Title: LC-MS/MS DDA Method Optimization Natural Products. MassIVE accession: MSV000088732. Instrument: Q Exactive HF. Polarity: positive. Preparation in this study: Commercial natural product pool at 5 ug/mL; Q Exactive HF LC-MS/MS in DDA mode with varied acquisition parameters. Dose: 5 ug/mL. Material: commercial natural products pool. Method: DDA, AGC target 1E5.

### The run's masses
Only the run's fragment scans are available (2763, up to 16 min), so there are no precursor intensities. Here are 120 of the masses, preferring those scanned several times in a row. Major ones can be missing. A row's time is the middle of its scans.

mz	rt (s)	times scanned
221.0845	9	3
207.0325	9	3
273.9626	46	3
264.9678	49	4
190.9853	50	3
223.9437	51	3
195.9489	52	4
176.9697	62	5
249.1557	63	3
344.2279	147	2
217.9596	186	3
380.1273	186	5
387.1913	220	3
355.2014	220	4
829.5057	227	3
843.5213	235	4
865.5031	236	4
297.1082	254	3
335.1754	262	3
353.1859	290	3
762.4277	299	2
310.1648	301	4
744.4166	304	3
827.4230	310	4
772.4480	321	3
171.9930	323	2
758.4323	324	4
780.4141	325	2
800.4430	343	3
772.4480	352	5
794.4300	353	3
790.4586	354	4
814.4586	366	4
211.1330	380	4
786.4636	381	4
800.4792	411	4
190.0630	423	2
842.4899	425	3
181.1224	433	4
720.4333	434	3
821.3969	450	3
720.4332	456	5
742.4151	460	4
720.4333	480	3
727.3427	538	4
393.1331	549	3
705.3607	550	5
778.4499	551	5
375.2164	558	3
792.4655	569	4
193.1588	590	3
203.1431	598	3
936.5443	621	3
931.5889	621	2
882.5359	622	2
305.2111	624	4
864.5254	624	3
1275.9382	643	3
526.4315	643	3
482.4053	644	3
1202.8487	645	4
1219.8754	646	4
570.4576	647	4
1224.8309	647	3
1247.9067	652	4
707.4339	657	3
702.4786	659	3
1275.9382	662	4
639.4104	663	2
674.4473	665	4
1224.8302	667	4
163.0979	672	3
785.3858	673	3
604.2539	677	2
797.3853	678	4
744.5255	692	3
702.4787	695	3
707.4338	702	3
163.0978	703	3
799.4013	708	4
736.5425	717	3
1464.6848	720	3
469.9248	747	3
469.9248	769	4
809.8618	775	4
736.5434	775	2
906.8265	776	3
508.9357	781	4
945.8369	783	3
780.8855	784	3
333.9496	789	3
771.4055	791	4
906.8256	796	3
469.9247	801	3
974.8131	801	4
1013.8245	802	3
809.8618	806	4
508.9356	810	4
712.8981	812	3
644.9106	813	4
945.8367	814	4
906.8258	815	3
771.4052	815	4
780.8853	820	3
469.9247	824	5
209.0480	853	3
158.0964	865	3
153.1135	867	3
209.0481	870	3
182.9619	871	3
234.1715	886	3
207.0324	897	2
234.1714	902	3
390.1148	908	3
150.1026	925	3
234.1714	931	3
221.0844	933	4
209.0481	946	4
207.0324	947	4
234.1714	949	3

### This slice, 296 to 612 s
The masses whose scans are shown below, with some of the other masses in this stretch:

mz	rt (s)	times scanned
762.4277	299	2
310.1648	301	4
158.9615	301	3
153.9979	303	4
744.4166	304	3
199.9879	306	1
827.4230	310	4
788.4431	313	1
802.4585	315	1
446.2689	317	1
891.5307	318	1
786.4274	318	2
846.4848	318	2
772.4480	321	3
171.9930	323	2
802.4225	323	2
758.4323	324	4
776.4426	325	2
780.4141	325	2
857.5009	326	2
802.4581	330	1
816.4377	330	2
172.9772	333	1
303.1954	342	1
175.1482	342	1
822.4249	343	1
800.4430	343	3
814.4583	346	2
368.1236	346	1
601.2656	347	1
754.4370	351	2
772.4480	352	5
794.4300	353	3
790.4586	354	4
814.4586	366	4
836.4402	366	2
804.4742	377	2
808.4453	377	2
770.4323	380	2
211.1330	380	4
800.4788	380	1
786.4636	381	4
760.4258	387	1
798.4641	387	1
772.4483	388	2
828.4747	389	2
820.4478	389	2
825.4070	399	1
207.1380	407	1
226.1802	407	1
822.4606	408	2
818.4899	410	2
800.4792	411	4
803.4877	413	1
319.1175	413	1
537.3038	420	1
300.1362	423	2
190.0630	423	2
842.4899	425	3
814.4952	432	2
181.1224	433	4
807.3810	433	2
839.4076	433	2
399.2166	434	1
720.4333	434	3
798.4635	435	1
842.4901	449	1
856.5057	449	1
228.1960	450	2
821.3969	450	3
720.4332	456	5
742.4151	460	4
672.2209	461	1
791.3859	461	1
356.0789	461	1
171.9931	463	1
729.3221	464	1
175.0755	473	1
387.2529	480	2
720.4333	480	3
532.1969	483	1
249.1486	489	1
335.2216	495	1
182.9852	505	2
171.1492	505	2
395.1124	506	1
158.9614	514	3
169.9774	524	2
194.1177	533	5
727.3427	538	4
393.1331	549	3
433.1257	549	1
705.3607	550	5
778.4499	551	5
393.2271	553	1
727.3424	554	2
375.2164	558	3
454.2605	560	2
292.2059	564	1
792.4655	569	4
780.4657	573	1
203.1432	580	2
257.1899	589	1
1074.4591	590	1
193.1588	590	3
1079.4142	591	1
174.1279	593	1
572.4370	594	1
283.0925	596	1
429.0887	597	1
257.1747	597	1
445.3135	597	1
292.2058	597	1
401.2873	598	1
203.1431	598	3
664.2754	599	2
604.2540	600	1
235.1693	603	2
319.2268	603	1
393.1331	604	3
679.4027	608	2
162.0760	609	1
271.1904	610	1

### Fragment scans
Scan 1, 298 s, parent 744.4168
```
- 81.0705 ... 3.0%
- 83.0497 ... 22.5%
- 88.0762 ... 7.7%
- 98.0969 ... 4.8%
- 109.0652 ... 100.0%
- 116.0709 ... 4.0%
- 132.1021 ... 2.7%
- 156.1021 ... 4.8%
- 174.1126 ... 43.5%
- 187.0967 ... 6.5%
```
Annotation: [M+H]+ of C37H61NO14; best candidate, uncertain: Leucomycin A9, COC1C(O)CC(=O)OC(C)CC=CC=CC(O)C(C)CC(CC=O)C1OC1OC(C)C(OC2CC(C)(O)C(OC(C)=O)C(C)O2)C(N(C)C)C1O.
Peak assignments: 83.0497: C5H7O+; 88.0762: C4H10NO+; 98.0969: C6H12N+; 109.0652: C7H9O+; 156.1021: C8H14NO2+; 174.1126: C8H16NO3+; 187.0967: C9H15O4+
Chance of each structure for C37H61NO14 [M+H]+: Leucomycin A9, COC1C(O)CC(=O)OC(C)CC=CC=CC(O)C(C)CC(CC=O)C1OC1OC(C)C(OC2CC(C)(O)C(OC(C)=O)C(C)O2)C(N(C)C)C1O, p=0.69; COC1C(OC(C)=O)CC(=O)OC(C)CC=CC=CC(O)C(C)CC(CC=O)C1OC1OC(C)C(OC2CC(C)(O)C(O)C(C)O2)C(N(C)C)C1O, p=0.04; not listed, p=0.27

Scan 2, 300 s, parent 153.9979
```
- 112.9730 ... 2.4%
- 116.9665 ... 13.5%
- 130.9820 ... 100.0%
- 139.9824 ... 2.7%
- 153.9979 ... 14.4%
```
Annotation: Likely inorganic or metal-containing ion.

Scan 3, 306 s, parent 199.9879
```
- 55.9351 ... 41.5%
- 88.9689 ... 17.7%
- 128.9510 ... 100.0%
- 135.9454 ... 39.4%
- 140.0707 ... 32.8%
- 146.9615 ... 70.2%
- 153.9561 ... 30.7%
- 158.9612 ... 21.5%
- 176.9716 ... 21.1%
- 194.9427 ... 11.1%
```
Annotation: Likely inorganic or metal-containing ion.

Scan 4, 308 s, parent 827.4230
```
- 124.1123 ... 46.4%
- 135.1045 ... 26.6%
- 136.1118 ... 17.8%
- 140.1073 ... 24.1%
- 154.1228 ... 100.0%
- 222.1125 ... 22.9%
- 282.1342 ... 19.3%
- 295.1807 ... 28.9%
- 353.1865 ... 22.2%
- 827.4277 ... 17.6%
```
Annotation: C46H59N4O10+; most likely C46H58N4O10 as [M+H]+. No structure assigned.
Peak assignments: 124.1123: C8H14N+; 135.1045: C9H13N+•; 136.1118: C9H14N+; 140.1073: C8H14NO+; 154.1228: C9H16NO+; 222.1125: C12H16NO3+; 282.1342: C14H20NO5+; 295.1807: C19H23N2O+; 353.1865: C21H25N2O3+; 827.4277: C46H59N4O10+ (precursor)
Chance of each structure for C46H58N4O10 [M+H]+: CCC1(O)CC2CN(CCc3c([nH]c4ccccc34)C(C(=O)OC)(c3cc4c(cc3OC)N(C)C3C(O)(C(=O)OC)C(OC(C)=O)C5(CC)C=CC[N+]6([O-])CCC43C56)C2)C1, p=0.10; CCC1(O)CC2CC(C(=O)OC)(c3cc4c(cc3OC)N(C)C3C(O)(C(=O)OC)C(OC(C)=O)C5(CC)C=CCN6CCC43C65)c3[nH]c4ccccc4c3CC[N+]([O-])(C2)C1, p=0.07; CCC1(O)CC2CN(CCc3c([nH]c4ccccc34)C(C(=O)OC)(c3cc4c(cc3OC)N(C)C3C(O)(C(=O)OC)C(OC(=O)CO)C5(CC)C=CCN6CCC43C65)C2)C1, p=0.07; not listed, p=0.76

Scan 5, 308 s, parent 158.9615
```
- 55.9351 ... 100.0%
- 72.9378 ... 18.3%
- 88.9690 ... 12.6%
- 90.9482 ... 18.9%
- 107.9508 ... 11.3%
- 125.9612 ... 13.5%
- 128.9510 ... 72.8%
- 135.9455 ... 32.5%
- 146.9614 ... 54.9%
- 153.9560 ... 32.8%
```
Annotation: Likely salt cluster ion.

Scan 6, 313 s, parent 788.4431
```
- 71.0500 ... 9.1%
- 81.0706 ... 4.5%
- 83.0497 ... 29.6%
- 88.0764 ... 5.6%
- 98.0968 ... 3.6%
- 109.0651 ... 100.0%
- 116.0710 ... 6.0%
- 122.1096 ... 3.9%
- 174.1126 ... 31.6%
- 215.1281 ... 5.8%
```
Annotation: Tentatively CCCC(=O)OC1C(C)OC(OC2C(C)OC(OC3C(CC=O)CC(C)C(O)C=CCC(C)OC(=O)CC(OC(C)=O)C3OC)C(O)C2N(C)C)CC1(C)O or a related isomer (C39H65NO15, [M+H]+).
Peak assignments: 71.0500: C4H7O+; 81.0706: C6H9+; 83.0497: C5H7O+; 88.0764: C4H10NO+; 109.0651: C7H9O+; 116.0710: C5H10NO2+; 174.1126: C8H16NO3+; 215.1281: C11H19O4+

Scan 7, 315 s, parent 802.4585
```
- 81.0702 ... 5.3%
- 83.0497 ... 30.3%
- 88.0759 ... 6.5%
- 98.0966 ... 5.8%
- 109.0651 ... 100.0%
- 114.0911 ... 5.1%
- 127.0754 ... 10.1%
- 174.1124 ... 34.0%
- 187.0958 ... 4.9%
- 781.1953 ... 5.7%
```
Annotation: Tentatively COC1C(OC(C)=O)CC(=O)OC(C)CC=CC(O)C(C)CC(CC=O)C1OC1OC(C)C(OC2CC(C)(O)C(OC(=O)CC(C)C)C(C)O2)C(N(C)C)C1O or a related isomer (C40H67NO15, [M+H]+).
Peak assignments: 81.0702: C6H9+; 83.0497: C5H7O+; 88.0759: C4H10NO+; 98.0966: C6H12N+; 109.0651: C7H9O+; 114.0911: C6H12NO+; 127.0754: C7H11O2+; 174.1124: C8H16NO3+; 187.0958: C9H15O4+
Chance of each structure for C40H67NO15 [M+H]+: COC1C(OC(C)=O)CC(=O)OC(C)CC=CC(O)C(C)CC(CC=O)C1OC1OC(C)C(OC2CC(C)(O)C(OC(=O)CC(C)C)C(C)O2)C(N(C)C)C1O, p=0.14; CCC(=O)OC1CC(=O)OC(C)CC=CC=CC(O)C(C)CC(CCO)C(OC2OC(C)C(OC3CC(C)(O)C(OC(C)=O)C(C)O3)C(N(C)C)C2O)C1OC (in silico), p=0.11; not listed, p=0.75

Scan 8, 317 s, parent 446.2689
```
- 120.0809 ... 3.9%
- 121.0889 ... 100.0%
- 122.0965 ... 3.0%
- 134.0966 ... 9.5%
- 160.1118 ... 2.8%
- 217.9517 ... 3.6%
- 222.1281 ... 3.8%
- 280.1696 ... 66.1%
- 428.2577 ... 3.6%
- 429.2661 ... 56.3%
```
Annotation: Tentatively CN(C)c1ccc(C2CC3(C)C(CCC3(O)C#CCO)C3CCC4=CC(=O)CCC4=C23)cc1 or a related isomer (C29H35NO3, [M+H]+).
Peak assignments: 121.0889: C8H11N+•; 134.0966: C9H12N+; 280.1696: C19H22NO+; 429.2661: C29H35NO2+•
Chance of each structure for C29H35NO3 [M+H]+: CN(C)c1ccc(C2CC3(C)C(CCC3(O)C#CCO)C3CCC4=CC(=O)CCC4=C23)cc1, p=0.16; CC#CC1(O)CCC2C3CCC4=CC(=O)CCC4=C3C(c3ccc([N+](C)(C)[O-])cc3)CC21C, p=0.13; CC#CC1(O)CCC2C3CCC4=CC(=O)CCC4=C3C(c3ccc(N(C)C)cc3)OCC21C, p=0.05; CC#CC1(O)OCCC2C3CCC4=CC(=O)CCC4=C3C(c3ccc(N(C)C)cc3)CC21C, p=0.03; CN(C)c1ccc(C2CC3(C)C(CCC34CCC(=O)O4)C3CCC4=CC(=O)CCC4=C23)cc1, p=0.03; not listed, p=0.60

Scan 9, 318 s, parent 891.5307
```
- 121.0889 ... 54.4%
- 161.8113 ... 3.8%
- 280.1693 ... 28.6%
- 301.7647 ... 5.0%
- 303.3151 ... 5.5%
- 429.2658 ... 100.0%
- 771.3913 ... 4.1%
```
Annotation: Comes out with scan 8, and together they fit one molecule, C29H35NO3, as [M+H]+ there and [2M+H]+ here. That would make the ion C58H71N2O6+.
Peak assignments: 121.0889: C8H11N+•; 280.1693: C19H22NO+; 429.2658: C29H35NO2+•

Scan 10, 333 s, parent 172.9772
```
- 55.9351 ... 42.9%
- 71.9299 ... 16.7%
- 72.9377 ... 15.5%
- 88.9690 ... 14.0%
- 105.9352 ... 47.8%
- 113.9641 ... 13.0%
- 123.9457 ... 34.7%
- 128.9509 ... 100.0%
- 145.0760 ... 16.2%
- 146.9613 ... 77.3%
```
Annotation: Likely inorganic or metal-containing ion.

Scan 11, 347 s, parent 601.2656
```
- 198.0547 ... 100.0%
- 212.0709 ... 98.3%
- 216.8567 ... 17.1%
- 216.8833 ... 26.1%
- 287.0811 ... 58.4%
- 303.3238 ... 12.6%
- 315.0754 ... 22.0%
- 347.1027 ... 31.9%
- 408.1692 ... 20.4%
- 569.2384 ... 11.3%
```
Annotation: Formula: undetermined. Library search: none.

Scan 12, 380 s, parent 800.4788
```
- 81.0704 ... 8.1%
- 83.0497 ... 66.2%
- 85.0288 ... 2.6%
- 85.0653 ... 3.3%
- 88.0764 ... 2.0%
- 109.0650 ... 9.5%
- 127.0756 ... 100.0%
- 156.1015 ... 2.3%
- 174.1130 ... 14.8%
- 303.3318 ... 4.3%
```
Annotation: C41H70NO14+; most likely C41H69NO14 as [M+H]+. No structure assigned.
Peak assignments: 81.0704: C6H9+; 83.0497: C5H7O+; 109.0650: C7H9O+; 127.0756: C7H11O2+; 174.1130: C8H16NO3+
Chance of each structure for C41H69NO14 [M+H]+: Leucomycin A13, CCCCCC(=O)OC1C(C)OC(OC2C(C)OC(OC3C(CC=O)CC(C)C(O)C=CC=CCC(C)OC(=O)CC(O)C3OC)C(O)C2N(C)C)CC1(C)O, p=0.19; CCC(=O)OC1CC(=O)OC(C)CC=CC=CC(O)C(C)CC(CC)C(OC2OC(C)C(OC3CC(C)(O)C(OC(=O)CC)C(C)O3)C(N(C)C)C2O)C1OC, p=0.06; CCCCCC(=O)OC1(C)CC(OC2C(C)OC(OC3C(CC=O)CC(C)C(O)C=CC=CCC(C)OC(=O)CC(O)C3OC)C(O)C2N(C)C)OC(C)C1O, p=0.03; not listed, p=0.72

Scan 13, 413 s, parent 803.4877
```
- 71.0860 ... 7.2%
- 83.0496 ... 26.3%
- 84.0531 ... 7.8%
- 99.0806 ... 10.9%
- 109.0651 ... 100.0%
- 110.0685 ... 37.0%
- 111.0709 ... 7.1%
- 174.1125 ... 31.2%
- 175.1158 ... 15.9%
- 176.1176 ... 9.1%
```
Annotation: Ion formula probably C40H71N2O14+. This ion alone may not settle the call.
Peak assignments: 71.0860: C5H11+; 83.0496: C5H7O+; 99.0806: C6H11O+; 109.0651: C7H9O+; 174.1125: C8H16NO3+

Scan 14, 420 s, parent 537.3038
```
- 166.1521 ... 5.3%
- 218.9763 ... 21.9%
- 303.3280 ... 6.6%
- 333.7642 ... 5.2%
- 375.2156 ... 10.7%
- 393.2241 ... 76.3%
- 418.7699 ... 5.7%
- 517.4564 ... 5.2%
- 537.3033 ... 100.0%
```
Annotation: Ion formula probably C27H46NaO9+.

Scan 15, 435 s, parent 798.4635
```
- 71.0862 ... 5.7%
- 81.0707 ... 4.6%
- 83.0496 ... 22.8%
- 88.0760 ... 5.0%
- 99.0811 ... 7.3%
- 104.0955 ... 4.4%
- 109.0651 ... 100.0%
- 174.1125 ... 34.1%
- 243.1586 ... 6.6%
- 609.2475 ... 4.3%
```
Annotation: Tentatively CCC(=O)OC1CC(=O)OC(C)CC=CC=CC(O)C(C)CC(CC=O)C(OC2OC(C)C(OC3CC(C)(O)C(OC(=O)CC)C(C)O3)C(N(C)C)C2O)C1C or a related isomer (C41H67NO14, [M+H]+).
Peak assignments: 71.0862: C5H11+; 81.0707: C6H9+; 83.0496: C5H7O+; 88.0760: C4H10NO+; 99.0811: C6H11O+; 109.0651: C7H9O+; 174.1125: C8H16NO3+; 243.1586: C13H23O4+

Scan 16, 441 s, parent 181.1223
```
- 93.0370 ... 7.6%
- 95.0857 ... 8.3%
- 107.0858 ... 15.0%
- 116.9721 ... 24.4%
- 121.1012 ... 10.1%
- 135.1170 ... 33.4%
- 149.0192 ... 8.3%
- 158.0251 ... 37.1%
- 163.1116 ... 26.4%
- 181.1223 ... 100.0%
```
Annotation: [M+H]+ of C11H16O2, probably Dihydroactinidiolide, CC1(C)CCCC2(C)OC(=O)C=C12.
Peak assignments: 95.0857: C7H11+ (loss of C4H6O2); 107.0858: C8H11+ (loss of C3H6O2); 121.1012: C9H13+ (loss of C2H4O2); 135.1170: C10H15+ (loss of CH2O2); 163.1116: C11H15O+ (loss of H2O); 181.1223: C11H17O2+ (precursor)
Chance of each structure for C11H16O2 [M+H]+: Dihydroactinidiolide, CC1(C)CCCC2(C)OC(=O)C=C12, p=0.80; not listed, p=0.20

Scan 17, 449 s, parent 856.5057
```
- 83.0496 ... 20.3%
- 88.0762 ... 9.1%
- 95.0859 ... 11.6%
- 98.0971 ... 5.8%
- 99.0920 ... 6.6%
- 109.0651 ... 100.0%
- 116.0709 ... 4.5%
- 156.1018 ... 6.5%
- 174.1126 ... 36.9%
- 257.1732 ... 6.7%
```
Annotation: Tentatively CCCC(=O)OC1CC(=O)OC(C)CC=CC=CC(O)C(C)CC(CC=O)C(OC2OC(C)C(OC3CC(C)(O)C(OC(=O)CC(C)C)C(C)O3)C(N(C)C)C2O)C1OC or a related isomer (C44H73NO15, [M+H]+).
Peak assignments: 83.0496: C5H7O+; 88.0762: C4H10NO+; 95.0859: C7H11+; 98.0971: C6H12N+; 109.0651: C7H9O+; 116.0709: C5H10NO2+; 156.1018: C8H14NO2+; 174.1126: C8H16NO3+

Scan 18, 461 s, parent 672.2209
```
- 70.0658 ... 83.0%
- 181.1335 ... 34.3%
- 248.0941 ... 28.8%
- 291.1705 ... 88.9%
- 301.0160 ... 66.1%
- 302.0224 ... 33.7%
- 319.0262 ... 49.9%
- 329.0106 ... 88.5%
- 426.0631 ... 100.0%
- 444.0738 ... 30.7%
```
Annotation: Formula: undetermined. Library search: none.

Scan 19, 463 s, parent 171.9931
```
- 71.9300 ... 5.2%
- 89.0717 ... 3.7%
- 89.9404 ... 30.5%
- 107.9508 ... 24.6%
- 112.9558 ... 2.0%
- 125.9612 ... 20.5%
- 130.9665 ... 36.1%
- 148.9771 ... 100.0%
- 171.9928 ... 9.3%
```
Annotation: Likely inorganic or metal-containing ion.

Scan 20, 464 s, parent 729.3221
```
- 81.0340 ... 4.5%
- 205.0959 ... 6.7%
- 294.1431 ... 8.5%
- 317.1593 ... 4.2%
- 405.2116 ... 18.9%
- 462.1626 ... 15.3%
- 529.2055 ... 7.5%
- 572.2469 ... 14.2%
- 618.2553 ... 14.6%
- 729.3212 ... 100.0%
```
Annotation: Ion formula probably C36H46N6NaO9+.
Peak assignments: 81.0340: C5H5O+; 294.1431: C12H21N3NaO4+; 462.1626: C20H24N5O8+; 729.3212: C36H46N6NaO9+ (precursor)
Chance of each structure for C36H46N6O9 [M+Na]+: CC1CC2C(=O)OCC(NC(=O)C(Cc3ccccc3)NC(=O)Cc3ccco3)C(=O)N3CCCC3C(=O)N(C)C(C)C(=O)NC(C)C(=O)N2C1 (in silico), p=0.12; CC1CC2C(=O)OCC(NC(=O)C(Cc3ccccc3)NC(=O)C=CC=CC=O)C(=O)N3CCCC3C(=O)N(C)C(C)C(=O)NC(C)C(=O)N2C1 (in silico), p=0.04; not listed, p=0.84

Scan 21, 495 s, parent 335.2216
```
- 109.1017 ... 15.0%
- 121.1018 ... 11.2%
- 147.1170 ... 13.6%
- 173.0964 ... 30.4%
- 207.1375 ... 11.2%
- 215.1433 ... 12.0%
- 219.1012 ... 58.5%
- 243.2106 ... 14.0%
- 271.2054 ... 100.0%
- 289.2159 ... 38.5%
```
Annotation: C20H31O4+; most likely C20H30O4 as [M+H]+. No structure assigned.
Peak assignments: 109.1017: C8H13+; 121.1018: C9H13+; 147.1170: C11H15+; 173.0964: C12H13O+; 207.1375: C13H19O2+; 215.1433: C15H19O+; 219.1012: C13H15O3+; 243.2106: C18H27+ (loss of C2H4O4); 271.2054: C19H27O+ (loss of CH2O2 + H2O); 289.2159: C19H29O2+ (loss of CH2O2)

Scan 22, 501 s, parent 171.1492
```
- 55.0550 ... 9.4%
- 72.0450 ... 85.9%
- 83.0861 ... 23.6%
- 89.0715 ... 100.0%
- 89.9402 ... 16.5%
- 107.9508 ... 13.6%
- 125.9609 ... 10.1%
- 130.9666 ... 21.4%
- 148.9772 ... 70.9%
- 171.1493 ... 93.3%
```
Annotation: Tentatively 3-Cyclohexyl-1,1-dimethylurea, CN(C)C(=O)NC1CCCCC1 or a related isomer (C9H18N2O, [M+H]+).
Peak assignments: 55.0550: C4H7+; 72.0450: C3H6NO+ (loss of C6H13N); 83.0861: C6H11+ (loss of C3H8N2O); 89.0715: C3H9N2O+ (loss of C6H10); 171.1493: C9H19N2O+ (precursor)
Chance of each structure for C9H18N2O [M+H]+: 3-Cyclohexyl-1,1-dimethylurea, CN(C)C(=O)NC1CCCCC1, p=0.48; not listed, p=0.52

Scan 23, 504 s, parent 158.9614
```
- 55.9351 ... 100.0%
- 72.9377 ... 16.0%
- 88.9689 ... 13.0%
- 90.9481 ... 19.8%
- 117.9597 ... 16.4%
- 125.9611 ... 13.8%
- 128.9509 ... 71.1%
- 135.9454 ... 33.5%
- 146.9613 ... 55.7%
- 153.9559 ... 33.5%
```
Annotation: Likely salt cluster ion.

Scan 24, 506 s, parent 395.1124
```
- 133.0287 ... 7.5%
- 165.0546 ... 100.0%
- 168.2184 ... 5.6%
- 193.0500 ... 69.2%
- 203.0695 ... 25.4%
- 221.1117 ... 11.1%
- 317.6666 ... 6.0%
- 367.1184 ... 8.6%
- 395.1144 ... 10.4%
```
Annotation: Ion formula probably C22H19O7+.
Peak assignments: 133.0287: C8H5O2+; 165.0546: C9H9O3+; 193.0500: C10H9O4+; 367.1184: C21H19O6+ (loss of CO); 395.1144: C22H19O7+ (precursor)

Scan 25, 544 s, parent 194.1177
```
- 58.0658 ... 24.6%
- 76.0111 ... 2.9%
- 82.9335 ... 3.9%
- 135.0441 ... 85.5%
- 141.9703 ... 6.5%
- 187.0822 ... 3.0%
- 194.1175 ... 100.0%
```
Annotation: [M]+ of C11H16NO2; best candidate, uncertain: (4-carboxyphenyl)methyl-trimethylazanium, C[N+](C)(C)Cc1ccc(C(=O)O)cc1.
Peak assignments: 58.0658: C3H8N+; 135.0441: C8H7O2+ (loss of C3H9N); 194.1175: C11H16NO2+ (precursor)
Chance of each structure for C11H16NO2 [M]+: (4-carboxyphenyl)methyl-trimethylazanium, C[N+](C)(C)Cc1ccc(C(=O)O)cc1, p=0.57; (3-carboxyphenyl)methyl-trimethylazanium, C[N+](C)(C)Cc1cccc(C(=O)O)c1, p=0.06; not listed, p=0.37

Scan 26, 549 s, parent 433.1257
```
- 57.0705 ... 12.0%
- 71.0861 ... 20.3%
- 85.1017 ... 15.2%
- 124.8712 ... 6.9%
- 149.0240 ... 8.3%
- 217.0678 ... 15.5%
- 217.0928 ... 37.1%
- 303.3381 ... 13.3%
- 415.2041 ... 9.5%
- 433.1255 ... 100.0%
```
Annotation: The ion is C23H22NaO7+. This ion alone may not settle the call.

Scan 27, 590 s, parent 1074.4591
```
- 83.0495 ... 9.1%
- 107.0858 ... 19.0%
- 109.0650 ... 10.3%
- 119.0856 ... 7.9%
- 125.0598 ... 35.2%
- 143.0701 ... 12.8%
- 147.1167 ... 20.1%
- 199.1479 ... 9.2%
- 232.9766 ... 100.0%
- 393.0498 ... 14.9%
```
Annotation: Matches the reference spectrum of Fidaxomicin. Formula C52H74Cl2O18, ion [M+NH4]+, structure CCc1c(Cl)c(O)c(Cl)c(O)c1C(=O)OC1C(C)OC(OCC2=CC=CCC(O)C(C)=CC(CC)C(OC3OC(C)(C)C(OC(=O)C(C)C)C(O)C3O)C(C)=CC(C)=CCC(C(C)O)OC2=O)C(OC)C1O. No standard was run, so an isomer is possible.
Peak assignments: 83.0495: C5H7O+; 107.0858: C8H11+; 109.0650: C7H9O+; 119.0856: C9H11+; 125.0598: C7H9O2+; 143.0701: C7H11O3+; 147.1167: C11H15+; 199.1479: C15H19+; 232.9766: C9H7Cl2O3+; 393.0498: C16H19Cl2O7+

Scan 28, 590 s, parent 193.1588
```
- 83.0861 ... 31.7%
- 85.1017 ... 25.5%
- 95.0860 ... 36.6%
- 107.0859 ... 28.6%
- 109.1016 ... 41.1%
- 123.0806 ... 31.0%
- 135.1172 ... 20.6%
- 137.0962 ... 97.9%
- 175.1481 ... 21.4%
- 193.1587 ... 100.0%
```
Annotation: C13H21O+; most likely C13H20O as [M+H]+. No structure assigned.
Peak assignments: 83.0861: C6H11+; 85.1017: C6H13+; 95.0860: C7H11+ (loss of C6H10O); 107.0859: C8H11+ (loss of C5H10O); 109.1016: C8H13+ (loss of C5H8O); 123.0806: C8H11O+ (loss of C5H10); 135.1172: C10H15+ (loss of C3H6O); 137.0962: C9H13O+ (loss of C4H8); 175.1481: C13H19+ (loss of H2O); 193.1587: C13H21O+ (precursor)
Chance of each structure for C13H20O [M+H]+: beta-ionone, CC(=O)C=CC1=C(C)CCCC1(C)C, p=0.29; 2-methyl-3-(2,6,6-trimethylcyclohex-2-en-1-yl)prop-2-enal, CC(C=O)=CC1C(C)=CCCC1(C)C, p=0.04; 3a,6-dimethyl-6a-propan-2-yl-3,4-dihydro-1H-pentalen-2-one, CC1=CCC2(C)CC(=O)CC12C(C)C, p=0.04; CC(C)=C1CCC2(C)CC(=O)CC12C, p=0.03; not listed, p=0.60

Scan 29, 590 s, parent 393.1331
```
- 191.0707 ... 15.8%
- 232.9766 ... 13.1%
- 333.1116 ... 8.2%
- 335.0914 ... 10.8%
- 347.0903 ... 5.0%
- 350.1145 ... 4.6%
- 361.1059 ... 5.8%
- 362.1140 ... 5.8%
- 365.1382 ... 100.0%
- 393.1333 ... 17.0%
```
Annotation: The ion is C23H21O6+.
Peak assignments: 191.0707: C11H11O3+; 333.1116: C21H17O4+ (loss of C2H4O2); 335.0914: C20H15O5+ (loss of C3H6O); 365.1382: C22H21O5+ (loss of CO); 393.1333: C23H21O6+ (precursor)

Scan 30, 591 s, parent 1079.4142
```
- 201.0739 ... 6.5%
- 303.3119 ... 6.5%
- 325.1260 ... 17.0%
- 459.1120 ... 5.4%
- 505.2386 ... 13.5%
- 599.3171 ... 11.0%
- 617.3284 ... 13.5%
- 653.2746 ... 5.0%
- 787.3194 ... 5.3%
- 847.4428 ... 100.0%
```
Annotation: Elutes with scan 27, and the two masses fit one molecule, C52H74Cl2O18, as [M+NH4]+ there and [M+Na]+ here. Formula C52H74Cl2O18, ion [M+Na]+. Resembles Fidaxomicin (CCc1c(Cl)c(O)c(Cl)c(O)c1C(=O)OC1C(C)OC(OCC2=CC=CCC(O)C(C)=CC(CC)C(OC3OC(C)(C)C(OC(=O)C(C)C)C(O)C3O)C(C)=CC(C)=CCC(C(C)O)OC2=O)C(OC)C1O) but not peak for peak; possibly an isomer.
Peak assignments: 201.0739: C7H14NaO5+; 325.1260: C14H22NaO7+; 505.2386: C34H33O4+; 599.3171: C26H53ClNaO11+; 617.3284: C38H52Cl2NaO+

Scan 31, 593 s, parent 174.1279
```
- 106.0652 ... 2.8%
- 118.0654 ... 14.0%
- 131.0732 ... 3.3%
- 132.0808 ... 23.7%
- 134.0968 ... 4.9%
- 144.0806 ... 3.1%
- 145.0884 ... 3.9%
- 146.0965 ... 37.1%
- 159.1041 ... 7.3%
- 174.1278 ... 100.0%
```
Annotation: Tentative: 2,2,4-Trimethyl-1,2-dihydroquinoline (C12H15N, [M+H]+), CC1=CC(C)(C)Nc2ccccc21, or a close isomer.
Peak assignments: 106.0652: C7H8N+ (loss of C5H8); 118.0654: C8H8N+ (loss of C4H8); 132.0808: C9H10N+ (loss of C3H6); 144.0806: C10H10N+ (loss of C2H6); 145.0884: C10H11N+•; 146.0965: C10H12N+ (loss of C2H4); 159.1041: C11H13N+•; 174.1278: C12H16N+ (precursor)

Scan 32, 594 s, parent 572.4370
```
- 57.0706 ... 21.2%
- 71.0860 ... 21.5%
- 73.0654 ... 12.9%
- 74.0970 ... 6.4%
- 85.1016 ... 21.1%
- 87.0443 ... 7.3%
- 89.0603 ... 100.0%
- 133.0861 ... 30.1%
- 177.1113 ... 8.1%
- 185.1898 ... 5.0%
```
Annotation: Tentatively CCCCCCCCCCOCCOCCOCCOCCOCCOCCOCCOCCOCCO or a related isomer (C28H58O10, [M+NH4]+).
Peak assignments: 57.0706: C4H9+; 71.0860: C5H11+; 73.0654: C4H9O+; 85.1016: C6H13+; 87.0443: C4H7O2+; 89.0603: C4H9O2+; 133.0861: C6H13O3+; 185.1898: C12H25O+

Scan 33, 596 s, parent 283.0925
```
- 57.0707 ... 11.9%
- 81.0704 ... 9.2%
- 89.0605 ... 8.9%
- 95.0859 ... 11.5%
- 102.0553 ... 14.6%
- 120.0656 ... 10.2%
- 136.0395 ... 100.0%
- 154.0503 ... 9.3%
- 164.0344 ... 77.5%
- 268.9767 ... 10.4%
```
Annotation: C12H15N2O6+; most likely C12H14N2O6 as [M+H]+. No structure assigned.
Peak assignments: 57.0707: C4H9+; 81.0704: C6H9+; 89.0605: C4H9O2+; 95.0859: C7H11+; 102.0553: C4H8NO2+; 120.0656: C4H10NO3+; 136.0395: C7H6NO2+; 154.0503: C7H8NO3+; 164.0344: C8H6NO3+
Chance of each structure for C12H14N2O6 [M+H]+: N-(3-formamido-2-hydroxybenzoyl)-l-threonine, CC(O)C(NC(=O)c1cccc(NC=O)c1O)C(=O)O, p=0.53; CC(OC(=O)c1cccc(NC=O)c1O)C(N)C(=O)O (in silico), p=0.04; COC(=O)C(CO)NC(=O)c1cccc(NC=O)c1O, p=0.04; not listed, p=0.39

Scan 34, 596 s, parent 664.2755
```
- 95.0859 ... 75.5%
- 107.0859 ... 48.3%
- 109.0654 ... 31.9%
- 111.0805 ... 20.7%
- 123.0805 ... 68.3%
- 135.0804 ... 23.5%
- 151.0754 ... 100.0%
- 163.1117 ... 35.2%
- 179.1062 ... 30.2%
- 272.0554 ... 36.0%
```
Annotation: The ion is C36H42NO11+.
Peak assignments: 95.0859: C7H11+; 107.0859: C8H11+; 109.0654: C7H9O+; 111.0805: C7H11O+; 123.0805: C8H11O+; 135.0804: C9H11O+; 151.0754: C9H11O2+; 163.1117: C11H15O+; 179.1062: C11H15O2+; 272.0554: C14H10NO5+

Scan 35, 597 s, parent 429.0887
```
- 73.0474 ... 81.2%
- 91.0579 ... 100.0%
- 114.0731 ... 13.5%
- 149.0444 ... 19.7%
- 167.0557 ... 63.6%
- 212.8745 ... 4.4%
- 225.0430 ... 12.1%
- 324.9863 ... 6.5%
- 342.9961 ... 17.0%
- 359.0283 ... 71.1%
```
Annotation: Likely siloxane background ion.

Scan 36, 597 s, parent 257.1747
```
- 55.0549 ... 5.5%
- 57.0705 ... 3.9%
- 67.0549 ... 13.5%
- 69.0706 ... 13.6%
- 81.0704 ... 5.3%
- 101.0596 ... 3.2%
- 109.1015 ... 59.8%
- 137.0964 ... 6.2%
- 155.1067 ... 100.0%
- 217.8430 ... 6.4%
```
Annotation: C14H25O4+; most likely C14H24O4 as [M+H]+. No structure assigned.
Peak assignments: 55.0549: C4H7+; 67.0549: C5H7+; 69.0706: C5H9+; 81.0704: C6H9+; 109.1015: C8H13+; 137.0964: C9H13O+; 155.1067: C9H15O2+

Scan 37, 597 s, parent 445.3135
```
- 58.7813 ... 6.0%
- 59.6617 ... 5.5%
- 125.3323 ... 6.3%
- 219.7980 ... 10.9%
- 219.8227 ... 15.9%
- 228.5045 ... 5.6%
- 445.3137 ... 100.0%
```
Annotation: Ion formula probably C22H46NaO7+. This ion alone may not settle the call.

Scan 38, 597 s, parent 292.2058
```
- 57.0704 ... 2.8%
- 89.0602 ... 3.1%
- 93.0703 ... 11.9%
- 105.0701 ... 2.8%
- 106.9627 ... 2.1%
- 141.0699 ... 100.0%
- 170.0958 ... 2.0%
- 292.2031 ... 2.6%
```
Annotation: The ion is C21H26N+.
Peak assignments: 93.0703: C7H9+; 141.0699: C11H9+; 292.2031: C21H26N+ (precursor)

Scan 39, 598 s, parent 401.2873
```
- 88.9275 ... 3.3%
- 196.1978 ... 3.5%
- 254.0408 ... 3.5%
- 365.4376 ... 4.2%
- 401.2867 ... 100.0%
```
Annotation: The ion is C20H42NaO6+. This ion alone may not settle the call.

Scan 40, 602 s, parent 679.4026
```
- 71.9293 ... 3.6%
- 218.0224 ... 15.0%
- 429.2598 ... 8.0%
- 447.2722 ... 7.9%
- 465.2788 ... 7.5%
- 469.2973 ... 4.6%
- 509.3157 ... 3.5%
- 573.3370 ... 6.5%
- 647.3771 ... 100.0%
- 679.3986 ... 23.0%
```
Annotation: C35H60NaO11+; most likely C35H60O11 as [M+Na]+. No structure assigned.
Peak assignments: 447.2722: C24H40NaO6+; 647.3771: C34H56NaO10+ (loss of CH4O); 679.3986: C35H60NaO11+ (precursor)
Chance of each structure for C35H60O11 [M+Na]+: Monensin B, COC(C(C)C(=O)O)C(C)C1OC2(CCC(C)(C3CCC(C)(C4OC(C5OC(O)(CO)C(C)CC5C)CC4C)O3)O2)CC(O)C1C, p=0.51; COC(C(C)C(=O)O)C(C)C1OC2(CCC(C)(C3CCC(C)(C4OC(C5OC(C)(O)C(C)CC5C)CC4(C)O)O3)O2)CC(O)C1C (in silico), p=0.03; not listed, p=0.46

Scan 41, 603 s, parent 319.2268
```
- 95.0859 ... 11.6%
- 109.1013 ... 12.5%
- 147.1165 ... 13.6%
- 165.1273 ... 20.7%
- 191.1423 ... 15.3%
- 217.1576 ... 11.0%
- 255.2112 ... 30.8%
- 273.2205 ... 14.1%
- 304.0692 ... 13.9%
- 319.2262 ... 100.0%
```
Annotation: C20H31O3+; most likely C20H30O3 as [M+H]+. No structure assigned.
Peak assignments: 95.0859: C7H11+; 109.1013: C8H13+; 147.1165: C11H15+; 165.1273: C11H17O+; 191.1423: C13H19O+; 255.2112: C19H27+ (loss of CH2O2 + H2O); 319.2262: C20H31O3+ (precursor)
Chance of each structure for C20H30O3 [M+H]+: Isosteviol, CC12CCC3C(CCC4C(C)(C(=O)O)CCCC34C)(CC1=O)C2, p=0.35; Steviol, C=C1CC23CCC4C(C)(C(=O)O)CCCC4(C)C2CCC1(O)C3, p=0.18; C=CC1(C)CCC2C(=C(O)CC3C(C)(C(=O)O)CCCC23C)C1, p=0.09; 7alpha-Hydroxykaur-16-en-19-oic acid, C=C1CC23CC1CCC2C1(C)CCCC(C)(C(=O)O)C1CC3O, p=0.04; CC(C)C1=CC2=C(O)CC3C(C)(C(=O)O)CCCC3(C)C2CC1, p=0.04; not listed, p=0.30

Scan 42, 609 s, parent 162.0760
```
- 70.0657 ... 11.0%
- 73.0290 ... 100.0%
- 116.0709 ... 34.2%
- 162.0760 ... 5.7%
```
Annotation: The ion is C6H12NO4+.
Peak assignments: 70.0657: C4H8N+ (loss of C2H4O4); 73.0290: C3H5O2+ (loss of C3H7NO2); 116.0709: C5H10NO2+ (loss of CH2O2); 162.0760: C6H12NO4+ (precursor)

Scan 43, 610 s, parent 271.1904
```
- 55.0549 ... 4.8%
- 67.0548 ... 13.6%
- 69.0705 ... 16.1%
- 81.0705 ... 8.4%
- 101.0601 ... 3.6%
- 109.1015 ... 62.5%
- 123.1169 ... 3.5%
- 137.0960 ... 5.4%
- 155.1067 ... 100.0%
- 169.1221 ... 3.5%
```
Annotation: C15H27O4+; most likely C15H26O4 as [M+H]+. No structure assigned.
Peak assignments: 55.0549: C4H7+; 67.0548: C5H7+; 69.0705: C5H9+; 81.0705: C6H9+; 109.1015: C8H13+; 137.0960: C9H13O+; 155.1067: C9H15O2+

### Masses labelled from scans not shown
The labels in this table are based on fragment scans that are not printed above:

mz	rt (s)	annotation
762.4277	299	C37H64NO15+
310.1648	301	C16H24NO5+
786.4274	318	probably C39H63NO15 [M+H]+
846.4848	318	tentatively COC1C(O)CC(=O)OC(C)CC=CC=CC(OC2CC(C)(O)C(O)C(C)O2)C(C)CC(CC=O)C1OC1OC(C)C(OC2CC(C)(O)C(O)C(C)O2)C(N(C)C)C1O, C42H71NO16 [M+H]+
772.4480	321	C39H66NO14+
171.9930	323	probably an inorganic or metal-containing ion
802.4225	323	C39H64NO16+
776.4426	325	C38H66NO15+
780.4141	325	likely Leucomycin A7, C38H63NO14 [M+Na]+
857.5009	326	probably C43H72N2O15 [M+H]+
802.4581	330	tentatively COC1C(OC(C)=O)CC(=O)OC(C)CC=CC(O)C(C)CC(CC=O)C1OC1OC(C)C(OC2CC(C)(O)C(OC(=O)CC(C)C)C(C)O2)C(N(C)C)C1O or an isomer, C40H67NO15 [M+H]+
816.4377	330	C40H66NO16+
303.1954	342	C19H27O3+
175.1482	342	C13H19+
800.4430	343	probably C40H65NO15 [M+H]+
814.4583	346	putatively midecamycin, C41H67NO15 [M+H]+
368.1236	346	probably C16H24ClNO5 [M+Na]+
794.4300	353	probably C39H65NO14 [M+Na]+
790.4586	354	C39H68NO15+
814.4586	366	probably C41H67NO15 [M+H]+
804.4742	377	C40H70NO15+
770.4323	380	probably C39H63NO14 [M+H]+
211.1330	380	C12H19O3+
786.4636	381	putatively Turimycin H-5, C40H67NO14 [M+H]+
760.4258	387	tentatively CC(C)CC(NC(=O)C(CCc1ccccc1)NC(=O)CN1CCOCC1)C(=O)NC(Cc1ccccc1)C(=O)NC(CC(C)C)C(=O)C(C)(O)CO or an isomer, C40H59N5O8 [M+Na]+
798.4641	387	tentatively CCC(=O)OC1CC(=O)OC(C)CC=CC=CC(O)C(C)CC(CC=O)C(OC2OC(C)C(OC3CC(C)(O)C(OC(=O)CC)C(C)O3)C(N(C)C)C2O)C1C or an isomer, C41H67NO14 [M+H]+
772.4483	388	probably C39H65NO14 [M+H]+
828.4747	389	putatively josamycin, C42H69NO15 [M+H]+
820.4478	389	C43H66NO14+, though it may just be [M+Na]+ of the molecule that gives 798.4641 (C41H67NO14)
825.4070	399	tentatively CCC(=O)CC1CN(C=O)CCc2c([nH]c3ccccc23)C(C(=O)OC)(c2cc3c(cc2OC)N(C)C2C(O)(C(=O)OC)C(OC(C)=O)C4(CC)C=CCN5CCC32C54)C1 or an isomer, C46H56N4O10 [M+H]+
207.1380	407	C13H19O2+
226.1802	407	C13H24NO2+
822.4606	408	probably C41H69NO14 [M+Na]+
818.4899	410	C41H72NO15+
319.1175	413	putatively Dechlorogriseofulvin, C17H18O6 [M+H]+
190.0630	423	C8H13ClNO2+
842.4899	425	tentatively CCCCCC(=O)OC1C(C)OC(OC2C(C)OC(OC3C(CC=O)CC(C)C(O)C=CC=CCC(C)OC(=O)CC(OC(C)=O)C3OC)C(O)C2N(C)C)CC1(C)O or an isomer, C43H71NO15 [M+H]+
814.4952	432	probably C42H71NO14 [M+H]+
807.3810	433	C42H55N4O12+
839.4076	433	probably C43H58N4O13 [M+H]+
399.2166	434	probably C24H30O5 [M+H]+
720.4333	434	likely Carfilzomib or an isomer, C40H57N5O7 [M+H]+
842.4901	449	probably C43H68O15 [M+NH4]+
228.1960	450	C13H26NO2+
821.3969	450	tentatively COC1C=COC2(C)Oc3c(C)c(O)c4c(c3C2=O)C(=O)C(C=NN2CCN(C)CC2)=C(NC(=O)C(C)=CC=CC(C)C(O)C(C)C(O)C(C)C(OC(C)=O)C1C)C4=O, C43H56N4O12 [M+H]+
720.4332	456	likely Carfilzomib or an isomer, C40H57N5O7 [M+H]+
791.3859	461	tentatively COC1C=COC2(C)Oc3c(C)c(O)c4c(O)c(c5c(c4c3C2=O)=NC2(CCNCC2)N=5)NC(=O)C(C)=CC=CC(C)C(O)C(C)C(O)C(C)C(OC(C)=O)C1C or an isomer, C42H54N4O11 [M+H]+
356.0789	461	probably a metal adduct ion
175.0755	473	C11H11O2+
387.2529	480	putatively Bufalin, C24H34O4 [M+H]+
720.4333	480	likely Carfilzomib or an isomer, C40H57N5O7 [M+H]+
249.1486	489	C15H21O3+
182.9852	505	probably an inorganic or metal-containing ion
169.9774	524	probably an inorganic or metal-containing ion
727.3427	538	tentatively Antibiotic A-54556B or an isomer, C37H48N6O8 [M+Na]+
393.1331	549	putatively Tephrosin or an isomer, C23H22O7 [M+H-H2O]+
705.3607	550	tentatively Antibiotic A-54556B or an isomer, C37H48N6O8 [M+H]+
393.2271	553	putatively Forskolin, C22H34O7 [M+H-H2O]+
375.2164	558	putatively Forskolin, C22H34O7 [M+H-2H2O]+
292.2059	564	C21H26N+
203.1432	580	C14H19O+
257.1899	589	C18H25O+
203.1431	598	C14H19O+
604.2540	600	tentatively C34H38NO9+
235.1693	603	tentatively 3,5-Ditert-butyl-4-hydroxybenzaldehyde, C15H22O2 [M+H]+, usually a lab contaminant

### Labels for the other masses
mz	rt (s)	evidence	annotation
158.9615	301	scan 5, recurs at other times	probably a salt cluster ion (perhaps background, or a peak's tail)
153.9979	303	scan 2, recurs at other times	probably an inorganic or metal-containing ion (perhaps background, or a peak's tail)
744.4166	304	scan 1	tentatively Leucomycin A9, C37H61NO14 [M+H]+
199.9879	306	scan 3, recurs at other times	probably an inorganic or metal-containing ion (perhaps background, or a peak's tail)
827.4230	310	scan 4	probably C46H58N4O10 [M+H]+
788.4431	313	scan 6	tentatively CCCC(=O)OC1C(C)OC(OC2C(C)OC(OC3C(CC=O)CC(C)C(O)C=CCC(C)OC(=O)CC(OC(C)=O)C3OC)C(O)C2N(C)C)CC1(C)O or an isomer, C39H65NO15 [M+H]+
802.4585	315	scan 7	tentatively COC1C(OC(C)=O)CC(=O)OC(C)CC=CC(O)C(C)CC(CC=O)C1OC1OC(C)C(OC2CC(C)(O)C(OC(=O)CC(C)C)C(C)O2)C(N(C)C)C1O or an isomer, C40H67NO15 [M+H]+
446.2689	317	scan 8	tentatively CN(C)c1ccc(C2CC3(C)C(CCC3(O)C#CCO)C3CCC4=CC(=O)CCC4=C23)cc1 or an isomer, C29H35NO3 [M+H]+
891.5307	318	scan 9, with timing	probably [2M+H]+ of the molecule that gives 446.2689 (C29H35NO3)
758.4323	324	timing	probably [M+H]+ of the molecule that gives 780.4141 (likely Leucomycin A7)
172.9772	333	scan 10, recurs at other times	probably an inorganic or metal-containing ion (perhaps background, or a peak's tail)
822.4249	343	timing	probably [M+Na]+ of the molecule that gives 800.4430 (C40H65NO15)
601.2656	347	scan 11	no label
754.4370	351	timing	probably [M+H-H2O]+ of the molecule that gives 794.4300 (C39H65NO14)
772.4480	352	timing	probably [M+H]+ of the molecule that gives 794.4300 (C39H65NO14)
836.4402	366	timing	probably [M+Na]+ of the molecule that gives 814.4586 (C41H67NO15)
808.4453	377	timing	probably [M+Na]+ of the molecule that gives 786.4636 (putatively Turimycin H-5)
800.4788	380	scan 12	probably C41H69NO14 [M+H]+
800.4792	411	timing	probably [M+H]+ of the molecule that gives 822.4606 (C41H69NO14)
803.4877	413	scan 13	tentatively C40H71N2O14+
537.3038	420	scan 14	tentatively C27H46NaO9+
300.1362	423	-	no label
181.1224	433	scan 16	likely Dihydroactinidiolide, C11H16O2 [M+H]+
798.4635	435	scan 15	tentatively CCC(=O)OC1CC(=O)OC(C)CC=CC=CC(O)C(C)CC(CC=O)C(OC2OC(C)C(OC3CC(C)(O)C(OC(=O)CC)C(C)O3)C(N(C)C)C2O)C1C or an isomer, C41H67NO14 [M+H]+
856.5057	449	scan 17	tentatively CCCC(=O)OC1CC(=O)OC(C)CC=CC=CC(O)C(C)CC(CC=O)C(OC2OC(C)C(OC3CC(C)(O)C(OC(=O)CC(C)C)C(C)O3)C(N(C)C)C2O)C1OC or an isomer, C44H73NO15 [M+H]+
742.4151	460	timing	probably [M+Na]+ of the molecule that gives 720.4332 (likely Carfilzomib or an isomer)
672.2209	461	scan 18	no label
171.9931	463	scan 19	probably an inorganic or metal-containing ion
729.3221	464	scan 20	tentatively C36H46N6NaO9+
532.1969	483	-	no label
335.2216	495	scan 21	probably C20H30O4 [M+H]+
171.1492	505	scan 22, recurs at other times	tentatively 3-Cyclohexyl-1,1-dimethylurea or an isomer, C9H18N2O [M+H]+ (perhaps background, or a peak's tail)
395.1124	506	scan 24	tentatively C22H19O7+
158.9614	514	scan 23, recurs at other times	probably a salt cluster ion (perhaps background, or a peak's tail)
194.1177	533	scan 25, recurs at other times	tentatively (4-carboxyphenyl)methyl-trimethylazanium, C11H16NO2 [M]+, usually a lab contaminant (perhaps background, or a peak's tail)
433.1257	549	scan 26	probably C23H22NaO7+
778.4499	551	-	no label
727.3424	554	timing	probably [M+Na]+ of the molecule that gives 705.3607 (tentatively Antibiotic A-54556B or an isomer)
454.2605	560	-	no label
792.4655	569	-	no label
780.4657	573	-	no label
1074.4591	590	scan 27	putatively Fidaxomicin or an isomer, C52H74Cl2O18 [M+NH4]+
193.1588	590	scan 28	probably C13H20O [M+H]+
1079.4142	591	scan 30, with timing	probably [M+Na]+ of the molecule that gives 1074.4591 (putatively Fidaxomicin or an isomer)
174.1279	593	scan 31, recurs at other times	tentatively 2,2,4-Trimethyl-1,2-dihydroquinoline or an isomer, C12H15N [M+H]+, usually a lab contaminant (perhaps background, or a peak's tail)
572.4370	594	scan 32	tentatively CCCCCCCCCCOCCOCCOCCOCCOCCOCCOCCOCCOCCO or an isomer, C28H58O10 [M+NH4]+, usually a lab contaminant
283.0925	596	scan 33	probably C12H14N2O6 [M+H]+
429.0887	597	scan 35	probably a siloxane background ion
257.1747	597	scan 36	probably C14H24O4 [M+H]+
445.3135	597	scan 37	tentatively C22H46NaO7+
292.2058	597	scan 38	C21H26N+
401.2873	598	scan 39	probably C20H42NaO6+
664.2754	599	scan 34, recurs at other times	C36H42NO11+ (perhaps background, or a peak's tail)
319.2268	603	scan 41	probably C20H30O3 [M+H]+
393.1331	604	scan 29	C23H21O6+
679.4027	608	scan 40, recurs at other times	probably C35H60O11 [M+Na]+ (perhaps background, or a peak's tail)
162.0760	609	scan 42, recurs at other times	C6H12NO4+ (perhaps background, or a peak's tail)
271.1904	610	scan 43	probably C15H26O4 [M+H]+

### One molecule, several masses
- At 317 s, 2 masses probably come from one molecule, tentatively CN(C)c1ccc(C2CC3(C)C(CCC3(O)C#CCO)C3CCC4=CC(=O)CCC4=C23)cc1 or an isomer (C29H35NO3): 446.2689 [M+H]+ and 891.5307 [2M+H]+.
- At 325 s, 2 masses probably come from one molecule, likely Leucomycin A7 (C38H63NO14): 780.4141 [M+Na]+ and 758.4323 [M+H]+.
- At 343 s, 2 masses probably come from one molecule, C40H65NO15: 800.4430 [M+H]+ and 822.4249 [M+Na]+.
- At 353 s, 3 masses probably come from one molecule, C39H65NO14: 794.4300 [M+Na]+, 772.4480 [M+H]+ and 754.4370 [M+H-H2O]+.
- At 366 s, 2 masses probably come from one molecule, C41H67NO15: 814.4586 [M+H]+ and 836.4402 [M+Na]+.
- At 381 s, 2 masses probably come from one molecule, putatively Turimycin H-5 (C40H67NO14): 786.4636 [M+H]+ and 808.4453 [M+Na]+.
- At 408 s, 2 masses probably come from one molecule, C41H69NO14: 822.4606 [M+Na]+ and 800.4792 [M+H]+.
- At 456 s, 2 masses probably come from one molecule, likely Carfilzomib or an isomer (C40H57N5O7): 720.4332 [M+H]+ and 742.4151 [M+Na]+.
- At 550 s, 2 masses probably come from one molecule, tentatively Antibiotic A-54556B or an isomer (C37H48N6O8): 705.3607 [M+H]+ and 727.3424 [M+Na]+.
- At 590 s, 2 masses probably come from one molecule, putatively Fidaxomicin or an isomer (C52H74Cl2O18): 1074.4591 [M+NH4]+ and 1079.4142 [M+Na]+.